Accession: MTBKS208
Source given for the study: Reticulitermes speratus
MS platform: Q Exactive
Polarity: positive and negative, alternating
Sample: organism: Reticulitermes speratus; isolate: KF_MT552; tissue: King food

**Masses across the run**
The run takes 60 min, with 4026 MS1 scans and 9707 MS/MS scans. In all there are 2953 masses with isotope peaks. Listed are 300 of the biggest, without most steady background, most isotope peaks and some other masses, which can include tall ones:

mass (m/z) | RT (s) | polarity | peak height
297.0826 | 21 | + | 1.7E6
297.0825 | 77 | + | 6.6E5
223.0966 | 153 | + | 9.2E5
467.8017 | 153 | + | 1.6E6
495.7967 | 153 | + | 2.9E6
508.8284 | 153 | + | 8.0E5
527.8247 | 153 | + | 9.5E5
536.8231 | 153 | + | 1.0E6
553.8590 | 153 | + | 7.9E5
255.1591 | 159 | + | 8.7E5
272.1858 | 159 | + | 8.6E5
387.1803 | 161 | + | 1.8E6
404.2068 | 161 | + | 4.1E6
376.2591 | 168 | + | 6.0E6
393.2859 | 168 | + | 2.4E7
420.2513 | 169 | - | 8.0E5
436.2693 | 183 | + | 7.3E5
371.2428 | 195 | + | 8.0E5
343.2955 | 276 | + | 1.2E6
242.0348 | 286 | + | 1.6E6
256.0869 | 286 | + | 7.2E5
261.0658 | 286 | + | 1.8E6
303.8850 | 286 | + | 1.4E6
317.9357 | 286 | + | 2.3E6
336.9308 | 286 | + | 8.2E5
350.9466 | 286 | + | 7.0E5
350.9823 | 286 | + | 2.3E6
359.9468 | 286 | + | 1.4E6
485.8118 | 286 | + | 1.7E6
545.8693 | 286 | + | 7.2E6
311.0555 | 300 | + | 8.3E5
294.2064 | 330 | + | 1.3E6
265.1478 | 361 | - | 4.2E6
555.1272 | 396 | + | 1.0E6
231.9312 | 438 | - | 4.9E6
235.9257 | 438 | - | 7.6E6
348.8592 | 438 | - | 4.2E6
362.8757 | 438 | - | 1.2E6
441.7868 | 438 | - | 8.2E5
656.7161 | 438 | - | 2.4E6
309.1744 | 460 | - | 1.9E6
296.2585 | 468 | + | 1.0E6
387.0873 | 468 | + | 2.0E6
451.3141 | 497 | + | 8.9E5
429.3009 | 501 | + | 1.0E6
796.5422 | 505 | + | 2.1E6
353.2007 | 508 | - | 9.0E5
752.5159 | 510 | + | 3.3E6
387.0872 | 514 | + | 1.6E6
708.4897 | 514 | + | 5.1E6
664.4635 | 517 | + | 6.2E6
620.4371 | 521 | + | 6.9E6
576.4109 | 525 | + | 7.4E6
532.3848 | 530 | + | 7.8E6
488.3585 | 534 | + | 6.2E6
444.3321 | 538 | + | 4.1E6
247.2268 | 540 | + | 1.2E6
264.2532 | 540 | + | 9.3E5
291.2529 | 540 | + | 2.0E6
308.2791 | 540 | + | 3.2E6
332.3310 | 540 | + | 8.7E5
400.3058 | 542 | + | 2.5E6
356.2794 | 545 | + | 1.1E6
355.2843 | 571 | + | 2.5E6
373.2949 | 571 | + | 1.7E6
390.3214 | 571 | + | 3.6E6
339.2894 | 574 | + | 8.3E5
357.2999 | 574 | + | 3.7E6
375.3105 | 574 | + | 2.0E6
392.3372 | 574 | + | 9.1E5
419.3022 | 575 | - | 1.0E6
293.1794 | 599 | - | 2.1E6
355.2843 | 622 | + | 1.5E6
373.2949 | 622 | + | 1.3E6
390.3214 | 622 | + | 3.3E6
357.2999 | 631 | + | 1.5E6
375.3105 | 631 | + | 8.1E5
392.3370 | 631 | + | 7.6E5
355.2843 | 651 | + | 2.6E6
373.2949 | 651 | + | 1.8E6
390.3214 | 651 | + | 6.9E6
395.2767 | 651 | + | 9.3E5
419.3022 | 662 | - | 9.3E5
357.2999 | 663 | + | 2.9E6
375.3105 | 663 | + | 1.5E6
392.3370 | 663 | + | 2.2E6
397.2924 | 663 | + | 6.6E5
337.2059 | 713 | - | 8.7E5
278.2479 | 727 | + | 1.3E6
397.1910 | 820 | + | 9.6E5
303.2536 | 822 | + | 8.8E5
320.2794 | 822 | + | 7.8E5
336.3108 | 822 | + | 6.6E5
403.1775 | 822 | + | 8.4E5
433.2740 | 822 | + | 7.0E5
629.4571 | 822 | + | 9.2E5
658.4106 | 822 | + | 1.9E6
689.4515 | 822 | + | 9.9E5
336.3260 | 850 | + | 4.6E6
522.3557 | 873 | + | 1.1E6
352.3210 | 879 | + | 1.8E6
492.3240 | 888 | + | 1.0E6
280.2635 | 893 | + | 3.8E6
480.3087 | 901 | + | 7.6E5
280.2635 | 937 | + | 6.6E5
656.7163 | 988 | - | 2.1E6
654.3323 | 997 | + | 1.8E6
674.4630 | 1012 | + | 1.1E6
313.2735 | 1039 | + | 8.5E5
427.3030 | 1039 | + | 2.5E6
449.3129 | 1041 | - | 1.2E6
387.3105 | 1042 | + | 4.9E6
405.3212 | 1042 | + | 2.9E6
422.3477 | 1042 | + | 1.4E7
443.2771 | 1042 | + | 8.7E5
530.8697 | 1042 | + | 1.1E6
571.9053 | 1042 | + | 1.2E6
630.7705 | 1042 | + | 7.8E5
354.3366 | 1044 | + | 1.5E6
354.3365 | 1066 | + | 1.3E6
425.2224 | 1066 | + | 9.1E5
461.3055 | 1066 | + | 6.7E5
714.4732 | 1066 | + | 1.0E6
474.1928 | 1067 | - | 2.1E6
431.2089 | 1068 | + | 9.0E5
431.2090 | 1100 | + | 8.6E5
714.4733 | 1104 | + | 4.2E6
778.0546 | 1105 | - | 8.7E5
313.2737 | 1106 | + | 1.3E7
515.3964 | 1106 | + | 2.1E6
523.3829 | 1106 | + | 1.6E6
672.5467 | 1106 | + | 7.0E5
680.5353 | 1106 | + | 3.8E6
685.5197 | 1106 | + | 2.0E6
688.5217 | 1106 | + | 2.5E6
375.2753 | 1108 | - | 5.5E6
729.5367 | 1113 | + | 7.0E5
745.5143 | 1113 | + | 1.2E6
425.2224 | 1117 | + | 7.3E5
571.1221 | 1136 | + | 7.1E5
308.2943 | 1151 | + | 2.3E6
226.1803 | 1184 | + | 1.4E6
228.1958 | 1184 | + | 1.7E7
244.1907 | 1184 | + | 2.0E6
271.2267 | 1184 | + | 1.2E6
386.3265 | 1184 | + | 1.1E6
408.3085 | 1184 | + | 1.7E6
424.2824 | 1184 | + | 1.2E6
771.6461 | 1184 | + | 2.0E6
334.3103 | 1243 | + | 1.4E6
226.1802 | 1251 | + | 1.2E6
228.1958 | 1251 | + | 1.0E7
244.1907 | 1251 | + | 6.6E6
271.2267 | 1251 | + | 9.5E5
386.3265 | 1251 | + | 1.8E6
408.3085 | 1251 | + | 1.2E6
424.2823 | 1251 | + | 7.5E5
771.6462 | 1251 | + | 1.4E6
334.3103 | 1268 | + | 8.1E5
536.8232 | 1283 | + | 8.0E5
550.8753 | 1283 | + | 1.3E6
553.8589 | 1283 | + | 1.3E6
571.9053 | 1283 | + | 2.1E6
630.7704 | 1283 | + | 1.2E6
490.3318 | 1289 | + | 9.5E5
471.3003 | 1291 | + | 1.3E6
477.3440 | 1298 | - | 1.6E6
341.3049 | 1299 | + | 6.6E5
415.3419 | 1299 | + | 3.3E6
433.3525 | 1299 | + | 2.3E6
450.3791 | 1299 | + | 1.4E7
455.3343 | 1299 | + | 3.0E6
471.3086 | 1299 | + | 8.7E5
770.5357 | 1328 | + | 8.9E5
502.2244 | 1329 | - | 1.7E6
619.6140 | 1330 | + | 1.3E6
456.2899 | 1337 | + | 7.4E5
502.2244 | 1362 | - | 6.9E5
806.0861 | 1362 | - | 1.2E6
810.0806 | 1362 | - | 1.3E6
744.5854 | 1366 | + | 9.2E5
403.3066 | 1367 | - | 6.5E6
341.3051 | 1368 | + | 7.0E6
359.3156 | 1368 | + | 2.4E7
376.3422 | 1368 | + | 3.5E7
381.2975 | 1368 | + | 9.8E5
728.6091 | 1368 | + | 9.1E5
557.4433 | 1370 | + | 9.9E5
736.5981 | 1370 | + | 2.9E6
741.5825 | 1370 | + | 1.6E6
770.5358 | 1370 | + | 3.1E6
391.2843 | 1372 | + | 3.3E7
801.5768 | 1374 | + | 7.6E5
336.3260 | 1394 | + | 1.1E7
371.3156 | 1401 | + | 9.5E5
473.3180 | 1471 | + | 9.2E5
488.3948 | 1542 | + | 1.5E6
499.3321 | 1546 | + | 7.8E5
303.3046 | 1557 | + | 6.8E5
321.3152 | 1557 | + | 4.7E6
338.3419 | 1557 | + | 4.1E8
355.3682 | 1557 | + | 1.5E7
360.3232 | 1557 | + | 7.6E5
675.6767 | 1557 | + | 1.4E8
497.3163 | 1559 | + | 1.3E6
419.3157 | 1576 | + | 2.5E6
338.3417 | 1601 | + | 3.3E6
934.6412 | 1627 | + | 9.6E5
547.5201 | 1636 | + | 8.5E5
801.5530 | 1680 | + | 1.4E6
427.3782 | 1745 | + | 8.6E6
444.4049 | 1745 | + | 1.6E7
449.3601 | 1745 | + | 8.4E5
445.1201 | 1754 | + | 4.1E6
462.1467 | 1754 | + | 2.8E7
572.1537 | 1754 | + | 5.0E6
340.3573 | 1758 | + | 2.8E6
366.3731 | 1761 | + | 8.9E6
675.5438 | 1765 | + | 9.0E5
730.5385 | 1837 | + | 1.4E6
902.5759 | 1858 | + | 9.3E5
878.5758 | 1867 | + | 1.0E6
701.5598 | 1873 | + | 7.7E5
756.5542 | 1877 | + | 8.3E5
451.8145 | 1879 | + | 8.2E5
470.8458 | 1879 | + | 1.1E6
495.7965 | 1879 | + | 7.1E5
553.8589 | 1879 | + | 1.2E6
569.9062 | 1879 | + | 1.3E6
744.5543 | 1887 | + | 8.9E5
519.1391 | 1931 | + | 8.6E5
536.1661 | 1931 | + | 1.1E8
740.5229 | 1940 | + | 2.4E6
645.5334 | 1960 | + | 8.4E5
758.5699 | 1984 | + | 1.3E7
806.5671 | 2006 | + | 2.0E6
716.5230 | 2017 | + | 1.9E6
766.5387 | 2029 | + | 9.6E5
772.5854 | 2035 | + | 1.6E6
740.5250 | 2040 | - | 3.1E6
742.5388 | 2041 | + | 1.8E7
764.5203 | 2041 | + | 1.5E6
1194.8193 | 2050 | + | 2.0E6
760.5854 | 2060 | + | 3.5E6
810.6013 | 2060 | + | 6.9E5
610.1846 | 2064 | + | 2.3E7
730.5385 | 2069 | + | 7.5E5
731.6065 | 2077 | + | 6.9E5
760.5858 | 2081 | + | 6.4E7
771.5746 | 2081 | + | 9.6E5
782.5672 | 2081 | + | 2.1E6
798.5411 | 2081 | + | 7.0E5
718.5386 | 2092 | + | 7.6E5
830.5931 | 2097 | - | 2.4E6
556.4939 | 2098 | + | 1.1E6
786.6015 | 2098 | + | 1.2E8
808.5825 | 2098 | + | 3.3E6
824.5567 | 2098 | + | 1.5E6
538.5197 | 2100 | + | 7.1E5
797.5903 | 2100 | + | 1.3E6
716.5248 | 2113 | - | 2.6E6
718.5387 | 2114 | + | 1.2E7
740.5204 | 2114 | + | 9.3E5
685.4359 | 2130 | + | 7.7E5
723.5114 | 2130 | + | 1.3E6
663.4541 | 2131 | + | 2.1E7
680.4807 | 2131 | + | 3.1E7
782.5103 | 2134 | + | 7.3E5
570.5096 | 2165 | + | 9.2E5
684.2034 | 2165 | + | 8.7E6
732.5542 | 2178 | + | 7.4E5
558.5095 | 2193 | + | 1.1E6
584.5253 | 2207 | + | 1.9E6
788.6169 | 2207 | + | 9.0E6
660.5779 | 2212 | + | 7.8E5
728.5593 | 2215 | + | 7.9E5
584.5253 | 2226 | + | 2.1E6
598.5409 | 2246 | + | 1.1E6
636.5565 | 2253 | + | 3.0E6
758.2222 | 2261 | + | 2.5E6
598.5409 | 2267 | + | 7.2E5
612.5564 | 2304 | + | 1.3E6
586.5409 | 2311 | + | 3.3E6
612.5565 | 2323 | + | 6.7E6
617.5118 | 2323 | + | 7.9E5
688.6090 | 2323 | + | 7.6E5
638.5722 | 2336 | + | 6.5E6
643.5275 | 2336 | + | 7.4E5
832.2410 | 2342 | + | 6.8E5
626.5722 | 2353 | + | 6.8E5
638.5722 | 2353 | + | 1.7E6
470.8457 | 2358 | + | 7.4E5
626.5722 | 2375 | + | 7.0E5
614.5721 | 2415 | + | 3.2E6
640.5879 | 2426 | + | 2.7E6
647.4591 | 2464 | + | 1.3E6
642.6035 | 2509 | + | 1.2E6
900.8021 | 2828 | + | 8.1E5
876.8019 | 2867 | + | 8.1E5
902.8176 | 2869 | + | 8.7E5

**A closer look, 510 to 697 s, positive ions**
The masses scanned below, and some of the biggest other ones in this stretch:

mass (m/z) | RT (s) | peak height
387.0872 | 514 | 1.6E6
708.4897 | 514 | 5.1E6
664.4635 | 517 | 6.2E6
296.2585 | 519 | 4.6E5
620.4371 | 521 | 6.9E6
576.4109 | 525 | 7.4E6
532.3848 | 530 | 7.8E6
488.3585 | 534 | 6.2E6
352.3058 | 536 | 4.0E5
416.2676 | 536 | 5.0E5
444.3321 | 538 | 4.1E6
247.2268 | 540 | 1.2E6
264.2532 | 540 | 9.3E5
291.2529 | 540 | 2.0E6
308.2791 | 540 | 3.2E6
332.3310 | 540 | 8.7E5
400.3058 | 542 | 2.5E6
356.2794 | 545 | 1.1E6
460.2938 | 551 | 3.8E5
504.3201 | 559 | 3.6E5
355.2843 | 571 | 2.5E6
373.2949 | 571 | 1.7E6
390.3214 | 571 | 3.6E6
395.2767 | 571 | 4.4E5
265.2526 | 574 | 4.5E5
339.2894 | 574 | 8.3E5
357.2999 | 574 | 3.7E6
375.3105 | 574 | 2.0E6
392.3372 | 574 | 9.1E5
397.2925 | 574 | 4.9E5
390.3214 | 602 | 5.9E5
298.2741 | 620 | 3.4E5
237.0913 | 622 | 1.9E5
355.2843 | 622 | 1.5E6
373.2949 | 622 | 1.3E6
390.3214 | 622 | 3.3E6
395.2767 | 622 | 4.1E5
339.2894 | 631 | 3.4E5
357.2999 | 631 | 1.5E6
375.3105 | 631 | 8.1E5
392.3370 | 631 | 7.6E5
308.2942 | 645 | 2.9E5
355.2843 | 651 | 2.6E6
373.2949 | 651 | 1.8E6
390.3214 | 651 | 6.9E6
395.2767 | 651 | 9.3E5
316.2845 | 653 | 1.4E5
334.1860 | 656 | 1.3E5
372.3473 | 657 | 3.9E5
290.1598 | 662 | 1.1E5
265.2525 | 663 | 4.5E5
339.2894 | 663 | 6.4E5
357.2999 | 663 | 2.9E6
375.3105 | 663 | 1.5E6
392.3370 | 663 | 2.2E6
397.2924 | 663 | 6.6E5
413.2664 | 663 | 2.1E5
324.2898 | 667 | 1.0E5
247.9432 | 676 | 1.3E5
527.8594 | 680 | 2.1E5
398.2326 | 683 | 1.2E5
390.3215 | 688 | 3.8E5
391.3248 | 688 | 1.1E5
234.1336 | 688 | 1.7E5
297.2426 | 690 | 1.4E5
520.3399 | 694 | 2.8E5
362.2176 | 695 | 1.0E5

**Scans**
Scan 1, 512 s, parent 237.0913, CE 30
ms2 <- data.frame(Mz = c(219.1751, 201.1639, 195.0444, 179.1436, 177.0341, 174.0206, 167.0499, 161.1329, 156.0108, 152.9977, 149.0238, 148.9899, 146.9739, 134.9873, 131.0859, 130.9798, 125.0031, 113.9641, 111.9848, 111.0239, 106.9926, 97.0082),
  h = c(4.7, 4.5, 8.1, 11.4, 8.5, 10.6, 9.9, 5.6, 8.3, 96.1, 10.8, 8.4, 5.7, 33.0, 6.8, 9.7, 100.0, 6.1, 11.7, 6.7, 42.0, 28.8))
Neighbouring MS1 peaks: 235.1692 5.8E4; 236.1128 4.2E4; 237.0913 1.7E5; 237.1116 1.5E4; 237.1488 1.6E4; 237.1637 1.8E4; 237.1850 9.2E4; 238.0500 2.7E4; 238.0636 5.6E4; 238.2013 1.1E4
No formula scored well. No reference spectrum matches.

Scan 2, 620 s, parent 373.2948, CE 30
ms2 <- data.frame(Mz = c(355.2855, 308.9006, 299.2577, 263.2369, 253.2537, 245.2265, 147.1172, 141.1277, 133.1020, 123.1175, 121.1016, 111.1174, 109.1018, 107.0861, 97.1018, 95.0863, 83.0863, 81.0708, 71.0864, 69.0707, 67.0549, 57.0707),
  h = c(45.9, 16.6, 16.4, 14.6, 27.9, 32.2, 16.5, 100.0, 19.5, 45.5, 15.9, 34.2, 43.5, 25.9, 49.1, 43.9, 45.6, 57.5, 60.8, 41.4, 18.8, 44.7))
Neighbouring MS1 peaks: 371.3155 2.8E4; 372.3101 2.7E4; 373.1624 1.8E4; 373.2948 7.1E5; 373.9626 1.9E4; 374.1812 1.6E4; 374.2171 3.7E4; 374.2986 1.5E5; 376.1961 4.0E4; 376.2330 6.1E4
C21H41O5+; most likely C21H40O5 as [M+H]+. No structure assigned. Estimated probability 0.93. Likely class: Glycerolipids.
Annotated peaks:
57.0707 = C4H9+
67.0549 = C5H7+
69.0707 = C5H9+
71.0864 = C5H11+
81.0708 = C6H9+
83.0863 = C6H11+
95.0863 = C7H11+
97.1018 = C7H13+
107.0861 = C8H11+
109.1018 = C8H13+
111.1174 = C8H15+
121.1016 = C9H13+
123.1175 = C9H15+
133.1020 = C10H13+
141.1277 = C9H17O+
147.1172 = C11H15+
245.2265 = C18H29+
253.2537 = C17H33O+
263.2369 = C18H31O+
355.2855 = C21H39O4+ (H2O lost)

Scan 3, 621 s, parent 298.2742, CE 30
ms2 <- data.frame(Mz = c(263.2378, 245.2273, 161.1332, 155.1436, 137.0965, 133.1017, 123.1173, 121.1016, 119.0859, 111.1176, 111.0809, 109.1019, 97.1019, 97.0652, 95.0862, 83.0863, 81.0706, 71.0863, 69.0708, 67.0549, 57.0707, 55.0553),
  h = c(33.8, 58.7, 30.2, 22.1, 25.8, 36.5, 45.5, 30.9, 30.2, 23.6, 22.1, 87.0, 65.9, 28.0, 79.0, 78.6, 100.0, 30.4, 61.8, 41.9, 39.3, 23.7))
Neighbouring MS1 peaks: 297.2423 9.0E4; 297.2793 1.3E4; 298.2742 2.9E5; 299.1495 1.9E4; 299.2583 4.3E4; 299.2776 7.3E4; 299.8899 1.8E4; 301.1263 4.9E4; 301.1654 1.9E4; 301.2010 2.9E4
The ion is C18H36NO2+. Estimated probability 1.00.
Annotated peaks:
55.0553 = C4H7+
57.0707 = C4H9+
67.0549 = C5H7+
69.0708 = C5H9+
71.0863 = C5H11+
81.0706 = C6H9+
83.0863 = C6H11+
95.0862 = C7H11+
97.0652 = C6H9O+
97.1019 = C7H13+
109.1019 = C8H13+
111.0809 = C7H11O+
111.1176 = C8H15+
119.0859 = C9H11+
121.1016 = C9H13+
123.1173 = C9H15+
133.1017 = C10H13+
137.0965 = C9H13O+
155.1436 = C10H19O+
161.1332 = C12H17+
245.2273 = C18H29+ (2 H2O + NH3 lost)
263.2378 = C18H31O+ (H2O + NH3 lost)

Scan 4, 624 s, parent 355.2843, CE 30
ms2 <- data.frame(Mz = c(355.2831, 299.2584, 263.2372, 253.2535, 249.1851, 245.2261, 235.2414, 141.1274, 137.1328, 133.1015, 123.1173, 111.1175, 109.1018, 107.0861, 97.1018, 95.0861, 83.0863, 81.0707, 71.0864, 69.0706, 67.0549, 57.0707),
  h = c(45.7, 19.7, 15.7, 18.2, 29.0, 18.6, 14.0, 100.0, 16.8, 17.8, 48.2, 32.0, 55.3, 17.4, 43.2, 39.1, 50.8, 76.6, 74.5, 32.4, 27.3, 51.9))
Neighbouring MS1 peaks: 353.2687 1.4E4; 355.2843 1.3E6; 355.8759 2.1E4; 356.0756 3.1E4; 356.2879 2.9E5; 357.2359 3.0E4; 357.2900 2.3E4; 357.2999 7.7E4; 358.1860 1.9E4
Elutes with scan 2, and the two masses fit one molecule, C21H40O5, as [M+H]+ there and [M+H-H2O]+ here. That would make the ion C21H39O4+.
Annotated peaks:
57.0707 = C4H9+
67.0549 = C5H7+
69.0706 = C5H9+
71.0864 = C5H11+
81.0707 = C6H9+
83.0863 = C6H11+
95.0861 = C7H11+
97.1018 = C7H13+
107.0861 = C8H11+
109.1018 = C8H13+
111.1175 = C8H15+
123.1173 = C9H15+
133.1015 = C10H13+
137.1328 = C10H17+
141.1274 = C9H17O+
245.2261 = C18H29+
253.2535 = C17H33O+
263.2372 = C18H31O+ (C3H8O3 lost)
299.2584 = C18H35O3+ (C3H4O lost)
355.2831 = precursor

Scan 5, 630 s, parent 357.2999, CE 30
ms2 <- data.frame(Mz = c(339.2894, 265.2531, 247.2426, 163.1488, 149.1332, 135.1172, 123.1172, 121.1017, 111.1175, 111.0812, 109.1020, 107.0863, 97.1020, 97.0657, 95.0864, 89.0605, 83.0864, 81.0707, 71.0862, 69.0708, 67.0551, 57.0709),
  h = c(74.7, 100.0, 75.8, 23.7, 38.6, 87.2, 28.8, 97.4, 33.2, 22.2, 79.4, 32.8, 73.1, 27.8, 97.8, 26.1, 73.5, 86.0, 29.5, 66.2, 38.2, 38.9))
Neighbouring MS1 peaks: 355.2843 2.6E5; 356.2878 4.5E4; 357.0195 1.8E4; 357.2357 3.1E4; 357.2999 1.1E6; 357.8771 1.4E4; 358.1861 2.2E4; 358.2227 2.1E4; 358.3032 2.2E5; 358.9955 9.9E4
[M+H]+ of MG 18:1, C21H40O4; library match, given at the level the spectrum supports.
Annotated peaks:
57.0709 = C4H9+
67.0551 = C5H7+
69.0708 = C5H9+
71.0862 = C5H11+
81.0707 = C6H9+
83.0864 = C6H11+
95.0864 = C7H11+
97.0657 = C6H9O+
97.1020 = C7H13+
107.0863 = C8H11+
109.1020 = C8H13+
111.0812 = C7H11O+
111.1175 = C8H15+
121.1017 = C9H13+
123.1172 = C9H15+
135.1172 = C10H15+
149.1332 = C11H17+
163.1488 = C12H19+
247.2426 = C18H31+
265.2531 = C18H33O+ (C3H8O3 lost)
339.2894 = C21H39O3+ (H2O lost)

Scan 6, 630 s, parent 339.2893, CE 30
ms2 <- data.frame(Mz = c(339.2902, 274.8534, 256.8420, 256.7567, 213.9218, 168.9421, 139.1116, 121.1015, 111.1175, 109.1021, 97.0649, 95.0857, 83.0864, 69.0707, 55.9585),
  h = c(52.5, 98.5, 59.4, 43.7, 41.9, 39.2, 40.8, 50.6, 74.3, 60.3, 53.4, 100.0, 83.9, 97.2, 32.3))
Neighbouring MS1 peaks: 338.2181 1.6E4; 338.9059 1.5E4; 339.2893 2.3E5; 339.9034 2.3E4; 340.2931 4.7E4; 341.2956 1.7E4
Comes out with scan 5, and together they fit one molecule, C21H40O4, as [M+H]+ there and [M+H-H2O]+ here. That would make the ion C21H39O3+.
Annotated peaks:
69.0707 = C5H9+
83.0864 = C6H11+
95.0857 = C7H11+
97.0649 = C6H9O+
109.1021 = C8H13+
111.1175 = C8H15+
121.1015 = C9H13+
139.1116 = C9H15O+
339.2902 = precursor

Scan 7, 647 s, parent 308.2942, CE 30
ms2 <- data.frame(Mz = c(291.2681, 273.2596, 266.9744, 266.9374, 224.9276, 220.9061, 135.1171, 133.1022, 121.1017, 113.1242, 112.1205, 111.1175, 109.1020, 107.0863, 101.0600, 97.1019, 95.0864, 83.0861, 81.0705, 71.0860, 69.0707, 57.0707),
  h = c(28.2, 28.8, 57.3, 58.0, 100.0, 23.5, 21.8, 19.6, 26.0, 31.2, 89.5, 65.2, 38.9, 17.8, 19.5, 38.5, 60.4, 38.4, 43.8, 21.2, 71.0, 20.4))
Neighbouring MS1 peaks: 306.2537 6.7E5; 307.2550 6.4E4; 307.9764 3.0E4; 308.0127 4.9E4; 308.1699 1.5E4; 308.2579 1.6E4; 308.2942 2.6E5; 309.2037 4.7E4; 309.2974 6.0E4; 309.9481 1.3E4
Tentative composition C20H38NO+. Estimated probability 0.52.
Annotated peaks:
57.0707 = C4H9+
69.0707 = C5H9+
71.0860 = C5H11+
81.0705 = C6H9+
83.0861 = C6H11+
95.0864 = C7H11+
97.1019 = C7H13+
107.0863 = C8H11+
109.1020 = C8H13+
111.1175 = C8H15+
121.1017 = C9H13+
133.1022 = C10H13+
135.1171 = C10H15+
291.2681 = C20H35O+ (NH3 lost)

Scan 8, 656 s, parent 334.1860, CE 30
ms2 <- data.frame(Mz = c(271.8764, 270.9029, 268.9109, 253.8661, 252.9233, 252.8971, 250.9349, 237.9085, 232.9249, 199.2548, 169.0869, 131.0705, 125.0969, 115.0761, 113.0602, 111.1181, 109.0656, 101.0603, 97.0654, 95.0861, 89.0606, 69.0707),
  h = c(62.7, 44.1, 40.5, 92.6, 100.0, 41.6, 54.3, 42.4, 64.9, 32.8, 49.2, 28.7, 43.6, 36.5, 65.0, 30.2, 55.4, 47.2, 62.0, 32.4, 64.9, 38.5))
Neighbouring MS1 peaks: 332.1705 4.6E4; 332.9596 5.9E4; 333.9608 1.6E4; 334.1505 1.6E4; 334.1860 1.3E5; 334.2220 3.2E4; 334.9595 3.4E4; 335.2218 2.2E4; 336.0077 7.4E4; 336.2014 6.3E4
Tentative composition C15H28NO7+. This spectrum alone may not be enough to confirm it. Estimated probability 0.82.
Annotated peaks:
69.0707 = C5H9+
89.0606 = C4H9O2+
95.0861 = C7H11+
97.0654 = C6H9O+
101.0603 = C5H9O2+
109.0656 = C7H9O+
111.1181 = C8H15+
113.0602 = C6H9O2+
115.0761 = C6H11O2+
125.0969 = C8H13O+
131.0705 = C6H11O3+
169.0869 = C9H13O3+

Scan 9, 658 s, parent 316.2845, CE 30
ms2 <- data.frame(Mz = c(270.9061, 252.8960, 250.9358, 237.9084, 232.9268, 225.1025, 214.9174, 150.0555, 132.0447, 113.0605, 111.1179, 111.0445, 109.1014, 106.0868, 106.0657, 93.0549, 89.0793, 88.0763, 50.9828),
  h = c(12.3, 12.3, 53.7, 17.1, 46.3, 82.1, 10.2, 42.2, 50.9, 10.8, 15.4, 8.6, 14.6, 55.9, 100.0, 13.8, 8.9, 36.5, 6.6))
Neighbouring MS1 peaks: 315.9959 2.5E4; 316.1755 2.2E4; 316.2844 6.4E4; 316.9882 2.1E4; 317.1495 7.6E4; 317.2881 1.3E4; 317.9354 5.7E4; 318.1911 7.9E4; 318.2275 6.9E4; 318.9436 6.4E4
Tentative composition C18H38NO3+. The spectrum may be mixed.

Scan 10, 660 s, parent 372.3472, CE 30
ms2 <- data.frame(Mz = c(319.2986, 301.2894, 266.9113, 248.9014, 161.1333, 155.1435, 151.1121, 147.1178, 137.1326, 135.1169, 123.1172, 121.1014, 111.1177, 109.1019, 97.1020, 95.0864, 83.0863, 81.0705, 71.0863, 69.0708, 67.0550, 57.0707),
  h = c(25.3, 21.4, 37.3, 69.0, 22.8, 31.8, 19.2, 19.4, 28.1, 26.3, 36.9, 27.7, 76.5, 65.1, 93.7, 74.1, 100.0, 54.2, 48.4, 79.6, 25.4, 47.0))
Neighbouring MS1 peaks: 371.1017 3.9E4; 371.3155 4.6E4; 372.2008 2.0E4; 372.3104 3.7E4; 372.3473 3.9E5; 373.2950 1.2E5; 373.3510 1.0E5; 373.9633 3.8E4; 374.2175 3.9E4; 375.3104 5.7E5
The ion is C22H46NO3+. Estimated probability 0.99.
Annotated peaks:
57.0707 = C4H9+
67.0550 = C5H7+
69.0708 = C5H9+
71.0863 = C5H11+
81.0705 = C6H9+
83.0863 = C6H11+
95.0864 = C7H11+
97.1020 = C7H13+
109.1019 = C8H13+
111.1177 = C8H15+
121.1014 = C9H13+
123.1172 = C9H15+
135.1169 = C10H15+
137.1326 = C10H17+
147.1178 = C11H15+
151.1121 = C10H15O+
155.1435 = C10H19O+
161.1333 = C12H17+
301.2894 = C22H37+

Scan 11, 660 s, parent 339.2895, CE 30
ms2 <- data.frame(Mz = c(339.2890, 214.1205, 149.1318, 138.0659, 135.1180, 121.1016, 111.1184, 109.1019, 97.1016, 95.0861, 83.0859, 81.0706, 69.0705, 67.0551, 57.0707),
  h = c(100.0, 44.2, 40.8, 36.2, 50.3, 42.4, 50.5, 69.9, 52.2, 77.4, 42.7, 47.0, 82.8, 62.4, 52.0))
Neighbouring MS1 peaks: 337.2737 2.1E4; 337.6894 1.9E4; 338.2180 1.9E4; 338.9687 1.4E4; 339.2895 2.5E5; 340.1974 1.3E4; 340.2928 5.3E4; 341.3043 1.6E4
The ion is C21H39O3+. Possibly formed in the source. Estimated probability 1.00.
Annotated peaks:
57.0707 = C4H9+
67.0551 = C5H7+
69.0705 = C5H9+
81.0706 = C6H9+
83.0859 = C6H11+
95.0861 = C7H11+
97.1016 = C7H13+
109.1019 = C8H13+
121.1016 = C9H13+
135.1180 = C10H15+
339.2890 = precursor

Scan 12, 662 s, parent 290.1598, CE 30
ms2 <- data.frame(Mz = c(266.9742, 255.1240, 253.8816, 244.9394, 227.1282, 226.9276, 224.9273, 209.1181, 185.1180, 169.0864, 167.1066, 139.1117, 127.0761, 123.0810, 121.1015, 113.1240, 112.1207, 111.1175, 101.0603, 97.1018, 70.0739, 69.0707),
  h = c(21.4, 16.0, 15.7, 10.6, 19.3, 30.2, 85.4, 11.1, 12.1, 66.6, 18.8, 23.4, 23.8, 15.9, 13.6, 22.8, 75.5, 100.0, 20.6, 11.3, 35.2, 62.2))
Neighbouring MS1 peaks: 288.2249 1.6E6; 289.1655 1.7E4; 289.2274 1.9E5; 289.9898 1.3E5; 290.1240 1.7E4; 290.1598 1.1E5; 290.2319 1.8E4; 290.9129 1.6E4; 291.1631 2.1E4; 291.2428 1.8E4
Tentative composition C13H24NO6+. Estimated probability 0.64. The spectrum may be mixed.
Annotated peaks:
69.0707 = C5H9+
97.1018 = C7H13+
101.0603 = C5H9O2+
111.1175 = C8H15+
121.1015 = C9H13+
123.0810 = C8H11O+
127.0761 = C7H11O2+
139.1117 = C9H15O+
167.1066 = C10H15O2+
169.0864 = C9H13O3+
185.1180 = C10H17O3+
209.1181 = C12H17O3+
227.1282 = C12H19O4+ (CH5NO2 lost)
255.1240 = C13H19O5+ (H2O + NH3 lost)

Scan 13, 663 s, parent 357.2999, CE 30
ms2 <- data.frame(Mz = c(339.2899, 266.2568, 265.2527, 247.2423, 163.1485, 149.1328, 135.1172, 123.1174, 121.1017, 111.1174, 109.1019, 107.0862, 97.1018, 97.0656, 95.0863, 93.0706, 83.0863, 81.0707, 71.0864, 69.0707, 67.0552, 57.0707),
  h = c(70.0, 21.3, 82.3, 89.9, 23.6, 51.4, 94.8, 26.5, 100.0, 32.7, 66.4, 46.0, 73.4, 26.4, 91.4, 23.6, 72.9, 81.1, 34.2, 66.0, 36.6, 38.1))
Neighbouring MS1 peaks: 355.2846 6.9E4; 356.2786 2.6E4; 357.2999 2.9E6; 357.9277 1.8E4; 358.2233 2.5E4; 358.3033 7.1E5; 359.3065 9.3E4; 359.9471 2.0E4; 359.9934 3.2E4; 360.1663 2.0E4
Lipid MG 18:1 (C21H40O4, [M+H]+); chains and positions are not fixed. Estimated probability 0.96.
Annotated peaks:
57.0707 = C4H9+
67.0552 = C5H7+
69.0707 = C5H9+
71.0864 = C5H11+
81.0707 = C6H9+
83.0863 = C6H11+
93.0706 = C7H9+
95.0863 = C7H11+
97.0656 = C6H9O+
97.1018 = C7H13+
107.0862 = C8H11+
109.1019 = C8H13+
111.1174 = C8H15+
121.1017 = C9H13+
123.1174 = C9H15+
135.1172 = C10H15+
149.1328 = C11H17+
163.1485 = C12H19+
247.2423 = C18H31+
265.2527 = C18H33O+ (C3H8O3 lost)
339.2899 = C21H39O3+ (H2O lost)

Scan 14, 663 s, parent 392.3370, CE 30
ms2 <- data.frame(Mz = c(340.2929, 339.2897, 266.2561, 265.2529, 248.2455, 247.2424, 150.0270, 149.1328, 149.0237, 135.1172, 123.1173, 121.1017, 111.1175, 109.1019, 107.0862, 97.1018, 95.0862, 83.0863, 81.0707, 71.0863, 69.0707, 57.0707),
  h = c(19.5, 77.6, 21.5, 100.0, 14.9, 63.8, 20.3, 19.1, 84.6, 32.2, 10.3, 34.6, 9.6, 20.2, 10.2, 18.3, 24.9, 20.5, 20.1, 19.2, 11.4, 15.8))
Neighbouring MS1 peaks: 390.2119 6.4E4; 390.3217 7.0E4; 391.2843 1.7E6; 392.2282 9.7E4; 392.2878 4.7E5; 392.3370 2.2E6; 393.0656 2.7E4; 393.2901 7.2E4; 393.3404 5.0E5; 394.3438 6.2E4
Lipid MG 18:0;O (C21H42O5, [M+NH4]+); chains and positions are not fixed. Estimated probability 0.91.
Annotated peaks:
57.0707 = C4H9+
69.0707 = C5H9+
71.0863 = C5H11+
81.0707 = C6H9+
83.0863 = C6H11+
95.0862 = C7H11+
97.1018 = C7H13+
107.0862 = C8H11+
109.1019 = C8H13+
111.1175 = C8H15+
121.1017 = C9H13+
123.1173 = C9H15+
135.1172 = C10H15+
149.1328 = C11H17+
247.2424 = C18H31+
265.2529 = C18H33O+
339.2897 = C21H39O3+ (2 H2O + NH3 lost)

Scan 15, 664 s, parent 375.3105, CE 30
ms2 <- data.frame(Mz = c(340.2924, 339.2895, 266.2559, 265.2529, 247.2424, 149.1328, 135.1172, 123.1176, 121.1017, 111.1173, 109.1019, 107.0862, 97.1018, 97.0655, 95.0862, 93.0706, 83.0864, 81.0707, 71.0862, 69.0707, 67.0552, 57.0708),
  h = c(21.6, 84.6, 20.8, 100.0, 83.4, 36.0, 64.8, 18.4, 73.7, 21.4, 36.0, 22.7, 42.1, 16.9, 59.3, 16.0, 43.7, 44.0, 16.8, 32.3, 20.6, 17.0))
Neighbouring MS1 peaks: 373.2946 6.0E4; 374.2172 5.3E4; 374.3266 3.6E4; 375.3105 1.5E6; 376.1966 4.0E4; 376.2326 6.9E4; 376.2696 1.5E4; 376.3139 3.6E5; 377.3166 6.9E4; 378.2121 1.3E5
Comes out with scan 14, and the two masses fit one molecule, C21H42O5, as [M+NH4]+ there and [M+H]+ here. Probably MG 18:0;O, C21H42O5, as [M+H]+. Estimated probability 0.87.
Annotated peaks:
57.0708 = C4H9+
67.0552 = C5H7+
69.0707 = C5H9+
71.0862 = C5H11+
81.0707 = C6H9+
83.0864 = C6H11+
93.0706 = C7H9+
95.0862 = C7H11+
97.0655 = C6H9O+
97.1018 = C7H13+
107.0862 = C8H11+
109.1019 = C8H13+
111.1173 = C8H15+
121.1017 = C9H13+
123.1176 = C9H15+
135.1172 = C10H15+
149.1328 = C11H17+
247.2424 = C18H31+
265.2529 = C18H33O+
339.2895 = C21H39O3+ (2 H2O lost)

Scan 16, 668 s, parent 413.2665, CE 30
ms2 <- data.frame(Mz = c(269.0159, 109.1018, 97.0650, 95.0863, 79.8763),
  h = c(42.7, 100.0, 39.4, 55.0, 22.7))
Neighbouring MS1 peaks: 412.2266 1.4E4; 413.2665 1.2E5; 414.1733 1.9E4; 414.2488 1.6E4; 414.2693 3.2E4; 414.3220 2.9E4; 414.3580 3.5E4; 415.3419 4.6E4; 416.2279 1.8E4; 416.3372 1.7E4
Elutes with scan 14, and the two masses fit one molecule, C21H42O5, as [M+NH4]+ there and [M+K]+ here. Probably MG 18:0;O, C21H42O5, as [M+K]+. This ion alone may not settle the call. Estimated probability 0.81.
Annotated peaks:
95.0863 = C7H11+
97.0650 = C6H9O+
109.1018 = C8H13+

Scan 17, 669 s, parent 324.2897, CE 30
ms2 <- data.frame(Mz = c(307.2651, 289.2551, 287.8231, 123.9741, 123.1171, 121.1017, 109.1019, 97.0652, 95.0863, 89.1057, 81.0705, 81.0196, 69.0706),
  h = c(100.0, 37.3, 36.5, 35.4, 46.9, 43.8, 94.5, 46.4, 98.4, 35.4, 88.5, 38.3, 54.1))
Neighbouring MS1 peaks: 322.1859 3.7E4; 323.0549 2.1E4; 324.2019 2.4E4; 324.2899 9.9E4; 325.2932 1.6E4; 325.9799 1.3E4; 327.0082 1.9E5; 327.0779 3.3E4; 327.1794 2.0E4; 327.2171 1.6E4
The ion is C20H38NO2+. Estimated probability 0.99.
Annotated peaks:
69.0706 = C5H9+
81.0705 = C6H9+
95.0863 = C7H11+
97.0652 = C6H9O+
109.1019 = C8H13+
121.1017 = C9H13+
123.1171 = C9H15+

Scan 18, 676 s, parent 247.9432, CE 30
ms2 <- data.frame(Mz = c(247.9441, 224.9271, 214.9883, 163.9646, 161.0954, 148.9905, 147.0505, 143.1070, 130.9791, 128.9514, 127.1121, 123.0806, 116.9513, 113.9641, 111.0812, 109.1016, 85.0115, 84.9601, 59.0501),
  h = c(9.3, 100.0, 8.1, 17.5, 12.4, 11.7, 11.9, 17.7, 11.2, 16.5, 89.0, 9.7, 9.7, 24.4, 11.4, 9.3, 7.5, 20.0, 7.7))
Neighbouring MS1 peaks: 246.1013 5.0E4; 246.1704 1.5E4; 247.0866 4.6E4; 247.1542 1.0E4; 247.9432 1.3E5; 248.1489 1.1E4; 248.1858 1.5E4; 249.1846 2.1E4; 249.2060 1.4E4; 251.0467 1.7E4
Likely iron adduct ion: FeC6H8O5S+. Estimated probability 0.69.

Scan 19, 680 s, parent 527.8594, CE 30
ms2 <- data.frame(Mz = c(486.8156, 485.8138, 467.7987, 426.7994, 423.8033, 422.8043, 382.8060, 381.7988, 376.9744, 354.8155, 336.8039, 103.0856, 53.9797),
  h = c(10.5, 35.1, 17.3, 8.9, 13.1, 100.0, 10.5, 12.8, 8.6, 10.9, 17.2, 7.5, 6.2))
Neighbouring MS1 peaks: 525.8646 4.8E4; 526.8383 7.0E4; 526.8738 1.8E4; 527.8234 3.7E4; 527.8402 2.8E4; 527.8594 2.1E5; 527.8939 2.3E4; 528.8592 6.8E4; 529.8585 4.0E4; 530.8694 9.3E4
Likely inorganic or metal-containing ion. Estimated probability 0.80.

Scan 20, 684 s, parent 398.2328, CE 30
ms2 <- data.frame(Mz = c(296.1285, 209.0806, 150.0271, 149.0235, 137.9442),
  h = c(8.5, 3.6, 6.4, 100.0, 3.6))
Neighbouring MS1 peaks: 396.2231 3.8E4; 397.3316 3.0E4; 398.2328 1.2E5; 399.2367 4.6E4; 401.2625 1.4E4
The ion is C24H32NO4+. Estimated probability 0.94.
Annotated peaks:
149.0235 = C8H5O3+
296.1285 = C18H18NO3+

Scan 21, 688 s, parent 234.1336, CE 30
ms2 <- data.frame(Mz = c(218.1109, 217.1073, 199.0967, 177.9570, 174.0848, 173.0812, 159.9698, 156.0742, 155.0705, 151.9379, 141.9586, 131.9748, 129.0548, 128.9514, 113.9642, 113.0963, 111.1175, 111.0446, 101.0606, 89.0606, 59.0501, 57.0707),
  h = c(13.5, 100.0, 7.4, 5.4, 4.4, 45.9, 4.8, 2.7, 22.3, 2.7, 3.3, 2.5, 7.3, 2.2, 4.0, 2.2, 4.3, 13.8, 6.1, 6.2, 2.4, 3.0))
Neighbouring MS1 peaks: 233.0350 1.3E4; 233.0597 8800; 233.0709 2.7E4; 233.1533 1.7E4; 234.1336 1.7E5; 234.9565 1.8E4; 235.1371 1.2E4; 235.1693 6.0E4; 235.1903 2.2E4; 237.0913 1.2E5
Likely Lactone G (AA-DEG), O=C1CCCCC(=O)OCCOCCO1 (C10H16O5, [M+NH4]+). Estimated probability 0.82.
Structure candidates for C10H16O5 [M+NH4]+, most likely first:
0.82 Lactone G (AA-DEG), O=C1CCCCC(=O)OCCOCCO1
0.18 something else
Annotated peaks:
89.0606 = C4H9O2+
101.0606 = C5H9O2+
111.0446 = C6H7O2+
111.1175 = C8H15+
129.0548 = C6H9O3+
155.0705 = C8H11O3+
173.0812 = C8H13O4+ (C2H7NO lost)
199.0967 = C10H15O4+ (H2O + NH3 lost)
217.1073 = C10H17O5+ (NH3 lost)

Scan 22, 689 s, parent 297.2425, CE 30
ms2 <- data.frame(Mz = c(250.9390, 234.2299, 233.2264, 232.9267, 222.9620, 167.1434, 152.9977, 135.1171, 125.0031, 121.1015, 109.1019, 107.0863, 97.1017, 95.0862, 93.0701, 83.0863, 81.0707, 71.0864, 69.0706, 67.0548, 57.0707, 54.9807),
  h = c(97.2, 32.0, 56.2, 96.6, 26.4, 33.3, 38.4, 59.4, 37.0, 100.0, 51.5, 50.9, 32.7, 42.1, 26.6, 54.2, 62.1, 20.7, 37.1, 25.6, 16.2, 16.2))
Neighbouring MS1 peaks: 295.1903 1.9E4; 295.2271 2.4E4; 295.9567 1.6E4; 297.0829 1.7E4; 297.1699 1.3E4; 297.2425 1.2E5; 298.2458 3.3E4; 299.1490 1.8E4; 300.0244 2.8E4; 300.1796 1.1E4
The ion is C18H33O3+. Estimated probability 1.00.
Annotated peaks:
57.0707 = C4H9+
67.0548 = C5H7+
69.0706 = C5H9+
71.0864 = C5H11+
81.0707 = C6H9+
83.0863 = C6H11+
93.0701 = C7H9+
95.0862 = C7H11+
97.1017 = C7H13+
107.0863 = C8H11+
109.1019 = C8H13+
121.1015 = C9H13+
135.1171 = C10H15+
167.1434 = C11H19O+
233.2264 = C17H29+ (CH2O2 + H2O lost)

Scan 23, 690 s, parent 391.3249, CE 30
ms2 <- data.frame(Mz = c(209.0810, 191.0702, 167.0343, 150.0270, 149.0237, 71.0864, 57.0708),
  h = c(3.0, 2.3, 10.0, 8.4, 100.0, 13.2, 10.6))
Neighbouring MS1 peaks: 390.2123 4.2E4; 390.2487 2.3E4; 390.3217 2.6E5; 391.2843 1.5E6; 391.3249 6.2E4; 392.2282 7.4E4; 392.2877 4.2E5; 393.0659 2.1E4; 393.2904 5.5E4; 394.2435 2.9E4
The ion is C21H44NO5+. What was isolated is the M+1 isotope of that ion. The spectrum may be mixed.

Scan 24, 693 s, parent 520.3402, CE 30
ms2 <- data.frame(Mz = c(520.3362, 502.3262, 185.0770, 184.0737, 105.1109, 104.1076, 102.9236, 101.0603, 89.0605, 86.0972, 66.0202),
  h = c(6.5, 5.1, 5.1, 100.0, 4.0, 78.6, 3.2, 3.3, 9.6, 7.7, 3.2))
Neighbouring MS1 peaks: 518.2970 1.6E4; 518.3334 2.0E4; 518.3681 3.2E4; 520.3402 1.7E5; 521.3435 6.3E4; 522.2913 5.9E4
[M+H]+ of LPC 18:2, C26H50NO7P (rule-based lipid annotation).
Annotated peaks:
86.0972 = C5H12N+
104.1076 = C5H14NO+
184.0737 = C5H15NO4P+
520.3362 = precursor

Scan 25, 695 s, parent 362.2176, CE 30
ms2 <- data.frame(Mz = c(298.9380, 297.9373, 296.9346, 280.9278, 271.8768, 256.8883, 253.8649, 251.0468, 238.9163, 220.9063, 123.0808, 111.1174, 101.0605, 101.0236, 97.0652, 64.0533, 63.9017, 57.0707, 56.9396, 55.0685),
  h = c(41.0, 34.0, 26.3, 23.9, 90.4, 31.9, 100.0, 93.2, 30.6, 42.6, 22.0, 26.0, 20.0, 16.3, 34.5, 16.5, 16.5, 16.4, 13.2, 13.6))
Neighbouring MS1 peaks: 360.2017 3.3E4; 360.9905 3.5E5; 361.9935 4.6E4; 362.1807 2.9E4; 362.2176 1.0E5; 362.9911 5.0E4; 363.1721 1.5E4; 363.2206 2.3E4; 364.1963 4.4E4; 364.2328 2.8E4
No formula scored well. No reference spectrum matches. The spectrum may be mixed.

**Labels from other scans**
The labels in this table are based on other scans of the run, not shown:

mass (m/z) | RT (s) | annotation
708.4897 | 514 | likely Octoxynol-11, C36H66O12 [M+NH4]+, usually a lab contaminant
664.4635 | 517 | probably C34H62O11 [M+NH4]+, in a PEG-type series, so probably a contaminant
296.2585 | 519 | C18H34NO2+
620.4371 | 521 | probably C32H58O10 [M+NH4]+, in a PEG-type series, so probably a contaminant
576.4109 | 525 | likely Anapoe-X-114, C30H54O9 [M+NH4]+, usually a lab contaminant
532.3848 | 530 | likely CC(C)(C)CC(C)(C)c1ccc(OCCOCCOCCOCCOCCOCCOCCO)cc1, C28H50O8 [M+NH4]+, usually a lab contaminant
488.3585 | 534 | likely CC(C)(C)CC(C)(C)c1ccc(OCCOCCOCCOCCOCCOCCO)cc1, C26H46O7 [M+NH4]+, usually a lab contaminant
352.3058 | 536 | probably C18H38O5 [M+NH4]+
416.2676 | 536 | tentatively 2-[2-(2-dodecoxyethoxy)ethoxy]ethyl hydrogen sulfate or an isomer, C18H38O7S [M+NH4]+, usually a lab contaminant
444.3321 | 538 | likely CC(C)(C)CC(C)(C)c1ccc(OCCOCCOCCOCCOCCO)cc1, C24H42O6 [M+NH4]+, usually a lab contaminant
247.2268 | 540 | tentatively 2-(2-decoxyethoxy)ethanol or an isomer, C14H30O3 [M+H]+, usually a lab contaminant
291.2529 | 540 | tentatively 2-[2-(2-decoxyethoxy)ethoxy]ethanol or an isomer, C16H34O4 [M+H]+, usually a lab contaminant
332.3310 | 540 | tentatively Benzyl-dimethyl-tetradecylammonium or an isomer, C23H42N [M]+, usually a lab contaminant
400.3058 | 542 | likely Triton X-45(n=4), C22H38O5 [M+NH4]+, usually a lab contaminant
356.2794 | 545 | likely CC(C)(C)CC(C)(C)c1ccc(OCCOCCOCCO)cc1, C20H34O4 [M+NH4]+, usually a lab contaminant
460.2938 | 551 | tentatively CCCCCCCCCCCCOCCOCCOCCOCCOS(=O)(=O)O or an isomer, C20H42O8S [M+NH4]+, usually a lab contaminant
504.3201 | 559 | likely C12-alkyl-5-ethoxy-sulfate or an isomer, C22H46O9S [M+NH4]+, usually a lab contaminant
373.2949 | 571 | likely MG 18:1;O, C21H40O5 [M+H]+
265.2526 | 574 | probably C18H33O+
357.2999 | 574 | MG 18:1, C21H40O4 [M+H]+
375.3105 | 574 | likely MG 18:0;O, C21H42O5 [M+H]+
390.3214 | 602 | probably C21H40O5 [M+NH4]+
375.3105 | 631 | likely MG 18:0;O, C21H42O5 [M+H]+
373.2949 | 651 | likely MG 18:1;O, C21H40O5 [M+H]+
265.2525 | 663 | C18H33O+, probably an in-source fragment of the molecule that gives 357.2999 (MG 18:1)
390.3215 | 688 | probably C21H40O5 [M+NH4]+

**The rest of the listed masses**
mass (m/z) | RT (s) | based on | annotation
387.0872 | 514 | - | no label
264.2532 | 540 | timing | probably [M+NH4]+ of the molecule that gives 247.2268 (tentatively 2-(2-decoxyethoxy)ethanol or an isomer), usually a lab contaminant
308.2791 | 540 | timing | probably [M+NH4]+ of the molecule that gives 291.2529 (tentatively 2-[2-(2-decoxyethoxy)ethoxy]ethanol or an isomer), usually a lab contaminant
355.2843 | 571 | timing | probably [M+H-H2O]+ of the molecule that gives 373.2949 (likely MG 18:1;O)
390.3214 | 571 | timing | probably [M+NH4]+ of the molecule that gives 373.2949 (likely MG 18:1;O)
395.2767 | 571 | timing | probably [M+Na]+ of the molecule that gives 373.2949 (likely MG 18:1;O)
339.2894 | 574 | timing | probably [M+H-H2O]+ of the molecule that gives 357.2999 (MG 18:1)
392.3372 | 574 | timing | probably [M+NH4]+ of the molecule that gives 375.3105 (likely MG 18:0;O)
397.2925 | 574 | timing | probably [M+Na]+ of the molecule that gives 375.3105 (likely MG 18:0;O)
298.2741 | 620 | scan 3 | C18H36NO2+
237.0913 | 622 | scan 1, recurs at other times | no label (perhaps background, or a peak's tail)
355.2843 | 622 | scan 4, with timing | probably [M+H-H2O]+ of the molecule that gives 373.2949 (C21H40O5)
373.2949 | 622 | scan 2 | probably C21H40O5 [M+H]+
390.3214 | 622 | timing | probably [M+NH4]+ of the molecule that gives 373.2949 (C21H40O5)
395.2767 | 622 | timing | probably [M+Na]+ of the molecule that gives 373.2949 (C21H40O5)
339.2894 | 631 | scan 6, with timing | probably [M+H-H2O]+ of the molecule that gives 357.2999 (putatively MG 18:1)
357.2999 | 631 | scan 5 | putatively MG 18:1, C21H40O4 [M+H]+
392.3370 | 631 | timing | probably [M+NH4]+ of the molecule that gives 375.3105 (likely MG 18:0;O)
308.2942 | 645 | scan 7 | tentatively C20H38NO+
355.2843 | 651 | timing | probably [M+H-H2O]+ of the molecule that gives 373.2949 (likely MG 18:1;O)
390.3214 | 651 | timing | probably [M+NH4]+ of the molecule that gives 373.2949 (likely MG 18:1;O)
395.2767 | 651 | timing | probably [M+Na]+ of the molecule that gives 373.2949 (likely MG 18:1;O)
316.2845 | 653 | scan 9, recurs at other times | tentatively C18H38NO3+ (the spectrum may be mixed) (perhaps background, or a peak's tail)
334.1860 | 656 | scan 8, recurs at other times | tentatively C15H28NO7+ (perhaps background, or a peak's tail)
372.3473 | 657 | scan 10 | C22H46NO3+
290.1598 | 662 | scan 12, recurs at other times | tentatively C13H24NO6+ (the spectrum may be mixed) (perhaps background, or a peak's tail)
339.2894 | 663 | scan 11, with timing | probably [M+H-H2O]+ of the molecule that gives 357.2999 (MG 18:1)
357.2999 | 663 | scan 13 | MG 18:1, C21H40O4 [M+H]+
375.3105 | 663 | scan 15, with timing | probably [M+H]+ of the molecule that gives 392.3370 (MG 18:0;O)
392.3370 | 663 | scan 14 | MG 18:0;O, C21H42O5 [M+NH4]+
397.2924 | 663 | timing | probably [M+Na]+ of the molecule that gives 392.3370 (MG 18:0;O)
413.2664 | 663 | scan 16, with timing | probably [M+K]+ of the molecule that gives 392.3370 (MG 18:0;O)
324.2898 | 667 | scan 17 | C20H38NO2+
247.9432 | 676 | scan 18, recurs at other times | probably an iron adduct ion (perhaps background, or a peak's tail)
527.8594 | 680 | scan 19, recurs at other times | probably an inorganic or metal-containing ion (perhaps background, or a peak's tail)
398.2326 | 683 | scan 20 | C24H32NO4+
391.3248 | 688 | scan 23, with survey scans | probably an isotope peak of 390.3215
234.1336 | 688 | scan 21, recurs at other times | likely Lactone G (AA-DEG), C10H16O5 [M+NH4]+, usually a lab contaminant (perhaps background, or a peak's tail)
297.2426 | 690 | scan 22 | C18H33O3+
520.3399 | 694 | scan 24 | LPC 18:2, C26H50NO7P [M+H]+
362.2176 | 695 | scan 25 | no label

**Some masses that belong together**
- At 540 s, 2 masses probably come from one molecule, tentatively 2-[2-(2-decoxyethoxy)ethoxy]ethanol or an isomer (C16H34O4), usually a lab contaminant: 291.2529 [M+H]+ and 308.2791 [M+NH4]+.
- At 540 s, 2 masses probably come from one molecule, tentatively 2-(2-decoxyethoxy)ethanol or an isomer (C14H30O3), usually a lab contaminant: 247.2268 [M+H]+ and 264.2532 [M+NH4]+.
- At 571 s, 4 masses probably come from one molecule, likely MG 18:1;O (C21H40O5): 373.2949 [M+H]+, 395.2767 [M+Na]+, 390.3214 [M+NH4]+ and 355.2843 [M+H-H2O]+.
- At 574 s, 2 masses probably come from one molecule, MG 18:1 (C21H40O4): 357.2999 [M+H]+ and 339.2894 [M+H-H2O]+.
- At 574 s, 3 masses probably come from one molecule, likely MG 18:0;O (C21H42O5): 375.3105 [M+H]+, 397.2925 [M+Na]+ and 392.3372 [M+NH4]+.
- At 622 s, 4 masses probably come from one molecule, C21H40O5: 373.2949 [M+H]+, 395.2767 [M+Na]+, 390.3214 [M+NH4]+ and 355.2843 [M+H-H2O]+.
- At 631 s, 2 masses probably come from one molecule, putatively MG 18:1 (C21H40O4): 357.2999 [M+H]+ and 339.2894 [M+H-H2O]+.
- At 631 s, 2 masses probably come from one molecule, likely MG 18:0;O (C21H42O5): 375.3105 [M+H]+ and 392.3370 [M+NH4]+.
- At 651 s, 4 masses probably come from one molecule, likely MG 18:1;O (C21H40O5): 373.2949 [M+H]+, 395.2767 [M+Na]+, 390.3214 [M+NH4]+ and 355.2843 [M+H-H2O]+.
- At 663 s, 3 masses probably come from one molecule, MG 18:1 (C21H40O4): 357.2999 [M+H]+, 339.2894 [M+H-H2O]+ and 265.2525 fragment.
- At 663 s, 4 masses probably come from one molecule, MG 18:0;O (C21H42O5): 392.3370 [M+NH4]+, 375.3105 [M+H]+, 397.2924 [M+Na]+ and 413.2664 [M+K]+.